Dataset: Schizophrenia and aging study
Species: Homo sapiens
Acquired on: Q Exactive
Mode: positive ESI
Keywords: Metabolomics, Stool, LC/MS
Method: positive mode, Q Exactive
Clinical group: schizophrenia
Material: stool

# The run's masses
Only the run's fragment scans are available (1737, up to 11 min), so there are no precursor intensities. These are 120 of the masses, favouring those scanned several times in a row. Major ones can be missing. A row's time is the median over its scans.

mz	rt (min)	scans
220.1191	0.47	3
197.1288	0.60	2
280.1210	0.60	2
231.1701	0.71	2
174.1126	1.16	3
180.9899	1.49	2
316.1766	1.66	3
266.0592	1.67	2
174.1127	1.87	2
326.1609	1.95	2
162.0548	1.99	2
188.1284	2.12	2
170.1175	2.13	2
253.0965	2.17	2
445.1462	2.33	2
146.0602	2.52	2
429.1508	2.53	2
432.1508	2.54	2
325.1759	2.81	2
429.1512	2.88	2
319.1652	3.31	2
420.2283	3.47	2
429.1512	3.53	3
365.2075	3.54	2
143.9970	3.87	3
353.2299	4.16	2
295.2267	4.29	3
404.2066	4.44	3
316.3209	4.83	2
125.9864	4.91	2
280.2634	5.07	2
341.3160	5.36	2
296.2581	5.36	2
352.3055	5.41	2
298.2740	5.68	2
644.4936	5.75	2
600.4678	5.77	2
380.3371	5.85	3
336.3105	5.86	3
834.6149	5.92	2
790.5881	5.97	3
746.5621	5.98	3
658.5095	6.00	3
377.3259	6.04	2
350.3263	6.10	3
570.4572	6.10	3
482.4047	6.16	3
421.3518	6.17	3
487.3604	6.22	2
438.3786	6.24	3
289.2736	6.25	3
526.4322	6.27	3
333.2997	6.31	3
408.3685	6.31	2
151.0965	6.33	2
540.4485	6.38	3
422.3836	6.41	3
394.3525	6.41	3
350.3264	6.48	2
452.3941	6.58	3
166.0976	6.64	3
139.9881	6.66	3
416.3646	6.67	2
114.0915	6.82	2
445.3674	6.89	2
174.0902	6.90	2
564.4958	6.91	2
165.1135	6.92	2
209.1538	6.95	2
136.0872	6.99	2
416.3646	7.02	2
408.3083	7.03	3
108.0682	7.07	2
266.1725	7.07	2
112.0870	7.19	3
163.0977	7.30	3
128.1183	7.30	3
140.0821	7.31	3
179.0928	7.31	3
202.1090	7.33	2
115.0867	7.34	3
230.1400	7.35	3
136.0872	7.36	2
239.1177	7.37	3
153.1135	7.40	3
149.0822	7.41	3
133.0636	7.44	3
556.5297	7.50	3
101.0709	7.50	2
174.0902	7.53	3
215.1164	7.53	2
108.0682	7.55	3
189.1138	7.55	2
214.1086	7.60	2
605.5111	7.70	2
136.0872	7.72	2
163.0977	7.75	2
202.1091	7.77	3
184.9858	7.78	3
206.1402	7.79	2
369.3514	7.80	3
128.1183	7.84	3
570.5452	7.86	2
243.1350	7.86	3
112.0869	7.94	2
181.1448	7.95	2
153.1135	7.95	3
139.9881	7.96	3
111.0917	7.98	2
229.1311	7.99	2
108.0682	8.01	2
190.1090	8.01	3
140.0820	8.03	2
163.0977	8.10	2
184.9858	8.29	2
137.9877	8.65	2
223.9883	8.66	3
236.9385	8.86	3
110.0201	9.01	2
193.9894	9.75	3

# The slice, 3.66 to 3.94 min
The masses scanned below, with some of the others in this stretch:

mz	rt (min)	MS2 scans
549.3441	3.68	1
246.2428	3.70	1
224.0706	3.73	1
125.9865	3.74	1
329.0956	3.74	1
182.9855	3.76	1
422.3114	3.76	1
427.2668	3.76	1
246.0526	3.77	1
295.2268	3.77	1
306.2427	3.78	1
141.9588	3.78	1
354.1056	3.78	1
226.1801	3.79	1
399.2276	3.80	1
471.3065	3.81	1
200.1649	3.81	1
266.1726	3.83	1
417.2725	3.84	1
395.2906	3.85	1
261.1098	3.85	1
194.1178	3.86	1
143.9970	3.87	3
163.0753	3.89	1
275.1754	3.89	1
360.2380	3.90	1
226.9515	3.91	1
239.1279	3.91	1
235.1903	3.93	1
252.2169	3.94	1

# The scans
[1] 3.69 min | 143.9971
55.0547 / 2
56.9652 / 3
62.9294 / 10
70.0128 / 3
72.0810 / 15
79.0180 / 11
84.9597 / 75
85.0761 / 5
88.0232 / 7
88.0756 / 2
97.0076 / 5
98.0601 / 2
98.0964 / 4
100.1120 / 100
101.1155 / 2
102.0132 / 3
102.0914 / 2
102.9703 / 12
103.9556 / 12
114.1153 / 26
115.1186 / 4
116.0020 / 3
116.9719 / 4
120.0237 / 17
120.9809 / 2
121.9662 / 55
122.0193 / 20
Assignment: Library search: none. No formula scored well. Low-mass fragments fit 79.0180 C5H3O+.

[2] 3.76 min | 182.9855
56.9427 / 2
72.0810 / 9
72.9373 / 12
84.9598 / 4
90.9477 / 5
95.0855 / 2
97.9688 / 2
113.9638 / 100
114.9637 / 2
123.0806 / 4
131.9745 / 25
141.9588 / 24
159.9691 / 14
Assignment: Reads as inorganic or metal-containing ion. Confidence 0.80.

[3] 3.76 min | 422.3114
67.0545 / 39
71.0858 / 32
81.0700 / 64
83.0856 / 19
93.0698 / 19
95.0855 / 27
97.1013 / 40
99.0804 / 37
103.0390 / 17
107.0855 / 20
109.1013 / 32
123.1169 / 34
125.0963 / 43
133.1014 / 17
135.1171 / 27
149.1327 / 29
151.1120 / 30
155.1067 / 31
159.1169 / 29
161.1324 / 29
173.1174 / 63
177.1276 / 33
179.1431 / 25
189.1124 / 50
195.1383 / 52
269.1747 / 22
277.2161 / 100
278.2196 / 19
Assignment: Likely the lipid MG 18:1;O3 (C21H40O7, [M+NH4]+). Confidence 0.84.
Fragment ions:
  67.0545 C5H7+
  71.0858 C5H11+
  81.0700 C6H9+
  83.0856 C6H11+
  93.0698 C7H9+
  95.0855 C7H11+
  97.1013 C7H13+
  99.0804 C6H11O+
  103.0390 C4H7O3+
  107.0855 C8H11+
  109.1013 C8H13+
  123.1169 C9H15+
  125.0963 C8H13O+
  133.1014 C10H13+
  135.1171 C10H15+
  149.1327 C11H17+
  151.1120 C10H15O+
  155.1067 C9H15O2+
  159.1169 C12H15+
  161.1324 C12H17+
  173.1174 C9H17O3+
  177.1276 C12H17O+
  179.1431 C12H19O+
  189.1124 C9H17O4+
  195.1383 C12H19O2+
  277.2161 C18H29O2+

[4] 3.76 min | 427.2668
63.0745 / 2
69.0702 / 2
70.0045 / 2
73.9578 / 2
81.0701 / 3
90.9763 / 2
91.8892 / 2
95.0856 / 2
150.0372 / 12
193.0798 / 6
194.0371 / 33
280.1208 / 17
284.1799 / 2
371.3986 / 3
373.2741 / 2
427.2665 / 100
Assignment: Appears at about the same time as scan 3, and together they fit one molecule, C21H40O7, as [M+NH4]+ there and [M+Na]+ here. So this ion is probably C21H40NaO7+.

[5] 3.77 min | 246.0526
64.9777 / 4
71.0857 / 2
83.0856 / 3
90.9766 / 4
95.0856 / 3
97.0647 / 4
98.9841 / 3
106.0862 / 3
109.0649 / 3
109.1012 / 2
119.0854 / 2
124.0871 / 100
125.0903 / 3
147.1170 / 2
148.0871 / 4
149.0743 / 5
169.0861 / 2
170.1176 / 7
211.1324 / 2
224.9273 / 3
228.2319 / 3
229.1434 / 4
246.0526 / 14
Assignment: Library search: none. No formula scored well. Low-mass fragments fit 124.0871 C6H10N3+.

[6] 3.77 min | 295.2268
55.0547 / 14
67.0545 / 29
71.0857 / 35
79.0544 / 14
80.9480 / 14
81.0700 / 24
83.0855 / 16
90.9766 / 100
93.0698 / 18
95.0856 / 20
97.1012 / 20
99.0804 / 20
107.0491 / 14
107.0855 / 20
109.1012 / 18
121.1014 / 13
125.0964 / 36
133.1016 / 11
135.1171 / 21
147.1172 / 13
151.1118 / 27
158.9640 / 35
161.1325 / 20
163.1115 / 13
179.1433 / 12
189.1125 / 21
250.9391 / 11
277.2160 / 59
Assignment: The ion is C18H31O3+. Confidence 1.00.
Fragment ions:
  55.0547 C4H7+
  67.0545 C5H7+
  71.0857 C5H11+
  79.0544 C6H7+
  81.0700 C6H9+
  83.0855 C6H11+
  93.0698 C7H9+
  95.0856 C7H11+
  97.1012 C7H13+
  99.0804 C6H11O+
  107.0491 C7H7O+
  107.0855 C8H11+
  109.1012 C8H13+
  121.1014 C9H13+
  125.0964 C8H13O+
  133.1016 C10H13+
  135.1171 C10H15+
  147.1172 C11H15+
  151.1118 C10H15O+
  161.1325 C12H17+
  163.1115 C11H15O+
  179.1433 C12H19O+
  277.2160 C18H29O2+ loss of H2O

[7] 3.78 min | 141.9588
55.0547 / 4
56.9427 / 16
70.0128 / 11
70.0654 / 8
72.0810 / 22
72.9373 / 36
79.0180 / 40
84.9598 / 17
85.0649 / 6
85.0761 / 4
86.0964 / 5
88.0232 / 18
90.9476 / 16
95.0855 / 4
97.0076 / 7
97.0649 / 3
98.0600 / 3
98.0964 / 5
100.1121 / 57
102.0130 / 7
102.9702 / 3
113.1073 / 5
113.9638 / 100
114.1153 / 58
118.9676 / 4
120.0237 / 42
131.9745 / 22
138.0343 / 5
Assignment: Probably not a sample metabolite as such: iron adduct ion, FeC3H4NO2+. A better scan would help confirm this. Confidence 0.95.

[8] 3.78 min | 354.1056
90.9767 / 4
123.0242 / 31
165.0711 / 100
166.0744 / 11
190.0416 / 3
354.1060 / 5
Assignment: [M]+ of C21H18ClFNO; best candidate, uncertain: O=C(CCC[n+]1ccc(-c2ccc(Cl)cc2)cc1)c1ccc(F)cc1. Confidence 0.57.
Fragment ions:
  123.0242 C7H4FO+
  165.0711 C10H10FO+
  354.1060 C21H18ClFNO+ (precursor)
Structure candidates for C21H18ClFNO [M]+, most likely first:
  0.57 O=C(CCC[n+]1ccc(-c2ccc(Cl)cc2)cc1)c1ccc(F)cc1
  0.43 none of these

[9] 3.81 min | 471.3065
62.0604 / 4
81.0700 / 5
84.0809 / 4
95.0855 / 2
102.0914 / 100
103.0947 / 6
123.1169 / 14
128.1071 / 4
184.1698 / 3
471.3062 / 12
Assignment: Tentative composition C24H43N2O7+. Confidence 0.80.
Fragment ions:
  62.0604 C2H8NO+
  81.0700 C6H9+
  84.0809 C5H10N+
  102.0914 C5H12NO+
  123.1169 C9H15+
  128.1071 C7H14NO+
  471.3062 C24H43N2O7+ (precursor)

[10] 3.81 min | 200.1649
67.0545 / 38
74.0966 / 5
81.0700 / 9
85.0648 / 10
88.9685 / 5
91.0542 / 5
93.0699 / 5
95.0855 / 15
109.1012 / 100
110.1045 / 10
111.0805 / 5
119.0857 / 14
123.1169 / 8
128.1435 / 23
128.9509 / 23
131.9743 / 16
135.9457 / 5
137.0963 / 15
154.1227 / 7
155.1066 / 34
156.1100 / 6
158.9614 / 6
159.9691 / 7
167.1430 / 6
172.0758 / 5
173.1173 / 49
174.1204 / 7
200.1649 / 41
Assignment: Tentative composition C11H22NO2+. This spectrum alone may not be enough to confirm it. Confidence 0.70.
Fragment ions:
  67.0545 C5H7+
  81.0700 C6H9+
  85.0648 C5H9O+
  91.0542 C7H7+
  93.0699 C7H9+
  95.0855 C7H11+
  109.1012 C8H13+ loss of C3H9NO2
  111.0805 C7H11O+ loss of C4H11NO
  119.0857 C9H11+
  123.1169 C9H15+ loss of C2H7NO2
  137.0963 C9H13O+
  154.1227 C9H16NO+ loss of C2H6O
  155.1066 C9H15O2+ loss of C2H7N
  200.1649 C11H22NO2+ (precursor)

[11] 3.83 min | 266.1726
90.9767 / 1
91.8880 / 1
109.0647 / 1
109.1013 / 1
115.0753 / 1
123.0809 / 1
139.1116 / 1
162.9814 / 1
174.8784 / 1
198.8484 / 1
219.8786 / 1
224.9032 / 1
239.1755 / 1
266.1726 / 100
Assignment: Tentative composition C13H25NNaO3+. A better scan would help confirm this.

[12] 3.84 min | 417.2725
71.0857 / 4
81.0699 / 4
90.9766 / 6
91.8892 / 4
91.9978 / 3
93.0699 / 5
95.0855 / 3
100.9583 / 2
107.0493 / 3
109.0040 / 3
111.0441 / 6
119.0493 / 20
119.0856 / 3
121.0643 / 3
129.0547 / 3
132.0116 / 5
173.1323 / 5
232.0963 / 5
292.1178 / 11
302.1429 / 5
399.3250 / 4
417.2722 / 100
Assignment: C22H38N2NaO4+; most likely C22H38N2O4 as [M+Na]+. No structure assigned. This ion alone may not settle the call. Confidence 0.78.
Fragment ions:
  71.0857 C5H11+
  81.0699 C6H9+
  91.9978 CH2NO4+
  93.0699 C7H9+
  95.0855 C7H11+
  107.0493 C7H7O+
  111.0441 C6H7O2+
  119.0493 C8H7O+
  119.0856 C9H11+
  121.0643 C8H9O+
  129.0547 C6H9O3+
  173.1323 C13H17+
  417.2722 C22H38N2NaO4+ (precursor)

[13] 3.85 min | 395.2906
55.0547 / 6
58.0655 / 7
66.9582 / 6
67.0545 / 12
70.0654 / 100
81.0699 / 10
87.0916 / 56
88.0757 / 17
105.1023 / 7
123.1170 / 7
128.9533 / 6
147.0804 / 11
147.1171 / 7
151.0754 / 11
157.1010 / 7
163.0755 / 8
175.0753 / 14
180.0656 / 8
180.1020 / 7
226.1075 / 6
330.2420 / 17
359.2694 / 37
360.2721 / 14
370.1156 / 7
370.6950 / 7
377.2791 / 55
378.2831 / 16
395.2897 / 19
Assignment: Comes out with scan 12, and together they fit one molecule, C22H38N2O4, as [M+Na]+ there and [M+H]+ here. The ion is then C22H39N2O4+.
Fragment ions:
  55.0547 C4H7+
  58.0655 C3H8N+
  67.0545 C5H7+
  70.0654 C4H8N+
  81.0699 C6H9+
  87.0916 C4H11N2+
  88.0757 C4H10NO+
  105.1023 C4H13N2O+
  123.1170 C9H15+
  147.0804 C10H11O+
  147.1171 C11H15+
  151.0754 C9H11O2+
  157.1010 C12H13+
  163.0755 C10H11O2+
  175.0753 C11H11O2+
  180.0656 C9H10NO3+
  180.1020 C10H14NO2+
  226.1075 C11H16NO4+
  330.2420 C21H32NO2+
  359.2694 C22H35N2O2+ loss of 2 H2O
  377.2791 C22H37N2O3+ loss of H2O
  395.2897 C22H39N2O4+ (precursor)

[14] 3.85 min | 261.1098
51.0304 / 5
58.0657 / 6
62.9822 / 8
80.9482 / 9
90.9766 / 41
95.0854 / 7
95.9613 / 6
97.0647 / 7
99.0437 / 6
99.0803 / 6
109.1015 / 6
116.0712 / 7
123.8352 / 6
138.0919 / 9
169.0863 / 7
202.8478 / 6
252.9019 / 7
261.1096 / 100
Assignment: The ion is C13H18NaO4+. This ion alone may not settle the call.

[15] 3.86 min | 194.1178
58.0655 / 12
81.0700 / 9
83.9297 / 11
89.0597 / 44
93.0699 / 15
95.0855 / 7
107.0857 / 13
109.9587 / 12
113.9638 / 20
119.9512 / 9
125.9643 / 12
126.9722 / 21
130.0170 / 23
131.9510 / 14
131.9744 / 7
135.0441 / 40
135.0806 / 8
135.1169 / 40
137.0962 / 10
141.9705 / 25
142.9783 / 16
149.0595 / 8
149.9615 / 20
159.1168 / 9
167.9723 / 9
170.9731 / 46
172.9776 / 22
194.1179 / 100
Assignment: Tentative composition C11H16NO2+. A better scan would help confirm this.

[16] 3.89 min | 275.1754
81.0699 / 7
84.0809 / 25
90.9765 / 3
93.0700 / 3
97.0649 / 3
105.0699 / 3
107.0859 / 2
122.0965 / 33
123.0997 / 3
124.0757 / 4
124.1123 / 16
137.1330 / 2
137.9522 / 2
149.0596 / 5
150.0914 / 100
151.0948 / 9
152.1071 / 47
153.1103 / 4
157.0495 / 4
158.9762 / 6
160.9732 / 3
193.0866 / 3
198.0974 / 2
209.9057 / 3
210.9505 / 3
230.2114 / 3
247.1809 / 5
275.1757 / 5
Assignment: The ion is C16H23N2O2+. A better scan would help confirm this. Confidence 0.92.
Fragment ions:
  81.0699 C6H9+
  84.0809 C5H10N+
  122.0965 C8H12N+
  124.0757 C7H10NO+
  124.1123 C8H14N+
  149.0596 C9H9O2+
  150.0914 C9H12NO+
  152.1071 C9H14NO+
  247.1809 C15H23N2O+ loss of CO
  275.1757 C16H23N2O2+ (precursor)

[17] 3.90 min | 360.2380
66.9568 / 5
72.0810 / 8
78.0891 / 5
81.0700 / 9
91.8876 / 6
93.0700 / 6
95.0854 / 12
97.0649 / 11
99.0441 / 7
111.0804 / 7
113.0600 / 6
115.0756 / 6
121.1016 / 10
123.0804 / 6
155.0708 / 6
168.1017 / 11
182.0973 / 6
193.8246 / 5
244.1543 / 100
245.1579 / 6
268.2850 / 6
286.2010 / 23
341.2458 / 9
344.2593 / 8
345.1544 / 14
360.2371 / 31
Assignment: Tentative composition C18H34NO6+. Confidence 0.72.
Fragment ions:
  72.0810 C4H10N+
  81.0700 C6H9+
  93.0700 C7H9+
  95.0854 C7H11+
  97.0649 C6H9O+
  99.0441 C5H7O2+
  111.0804 C7H11O+
  113.0600 C6H9O2+
  115.0756 C6H11O2+
  121.1016 C9H13+
  123.0804 C8H11O+
  155.0708 C8H11O3+
  168.1017 C9H14NO2+
  182.0973 C13H12N+
  244.1543 C12H22NO4+
  286.2010 C15H28NO4+ loss of C3H6O2
  360.2371 C18H34NO6+ (precursor)
Structure candidates for C18H33NO6 [M+H]+, most likely first:
  0.10 CCCOCC(COCCC=O)(COCCC(=O)C(C)C)NC(C)=O
  0.90 none of these

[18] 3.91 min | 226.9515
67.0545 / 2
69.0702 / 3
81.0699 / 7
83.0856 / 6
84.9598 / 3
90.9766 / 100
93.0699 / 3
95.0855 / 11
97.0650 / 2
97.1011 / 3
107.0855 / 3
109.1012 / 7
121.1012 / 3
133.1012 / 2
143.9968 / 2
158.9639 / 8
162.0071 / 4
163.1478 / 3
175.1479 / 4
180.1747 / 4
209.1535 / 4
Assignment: Reads as salt cluster ion. Confidence 0.97.

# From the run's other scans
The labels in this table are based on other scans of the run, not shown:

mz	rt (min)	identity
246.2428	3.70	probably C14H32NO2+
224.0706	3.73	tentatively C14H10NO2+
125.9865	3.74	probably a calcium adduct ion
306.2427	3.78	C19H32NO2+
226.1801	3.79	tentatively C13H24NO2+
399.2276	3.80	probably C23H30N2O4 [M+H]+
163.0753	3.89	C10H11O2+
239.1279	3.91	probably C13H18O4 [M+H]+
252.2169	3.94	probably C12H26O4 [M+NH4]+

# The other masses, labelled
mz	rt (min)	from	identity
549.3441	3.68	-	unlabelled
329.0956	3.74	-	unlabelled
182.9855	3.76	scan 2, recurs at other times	probably an inorganic or metal-containing ion (perhaps background, or a peak's tail)
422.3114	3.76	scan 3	likely MG 18:1;O3, C21H40O7 [M+NH4]+
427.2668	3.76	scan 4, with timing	probably [M+Na]+ of the molecule that gives 422.3114 (likely MG 18:1;O3)
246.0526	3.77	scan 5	unlabelled
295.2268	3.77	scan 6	C18H31O3+
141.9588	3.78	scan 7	probably an iron adduct ion
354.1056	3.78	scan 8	tentatively O=C(CCC[n+]1ccc(-c2ccc(Cl)cc2)cc1)c1ccc(F)cc1, C21H18ClFNO [M]+
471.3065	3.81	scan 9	tentatively C24H43N2O7+
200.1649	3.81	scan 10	tentatively C11H22NO2+
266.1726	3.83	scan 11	tentatively C13H25NNaO3+
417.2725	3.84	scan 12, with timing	probably [M+Na]+ of the molecule that gives 395.2906 (C22H38N2O4)
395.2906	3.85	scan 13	probably C22H38N2O4 [M+H]+
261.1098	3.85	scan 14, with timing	probably [M+Na]+ of the molecule that gives 239.1279 (C13H18O4)
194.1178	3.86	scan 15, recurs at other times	tentatively C11H16NO2+ (perhaps background, or a peak's tail)
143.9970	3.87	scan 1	unlabelled
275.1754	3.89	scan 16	probably C16H23N2O2+
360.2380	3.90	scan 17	tentatively C18H34NO6+
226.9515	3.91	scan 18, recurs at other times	probably a salt cluster ion (perhaps background, or a peak's tail)
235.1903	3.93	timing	probably [M+H]+ of the molecule that gives 252.2169 (C12H26O4)

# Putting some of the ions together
- At 3.76 min, 2 masses probably come from one molecule, likely MG 18:1;O3 (C21H40O7): 422.3114 [M+NH4]+ and 427.2668 [M+Na]+.
- At 3.85 min, 2 masses probably come from one molecule, C22H38N2O4: 395.2906 [M+H]+ and 417.2725 [M+Na]+.
- At 3.91 min, 2 masses probably come from one molecule, C13H18O4: 239.1279 [M+H]+ and 261.1098 [M+Na]+.
- At 3.94 min, 2 masses probably come from one molecule, C12H26O4: 252.2169 [M+NH4]+ and 235.1903 [M+H]+.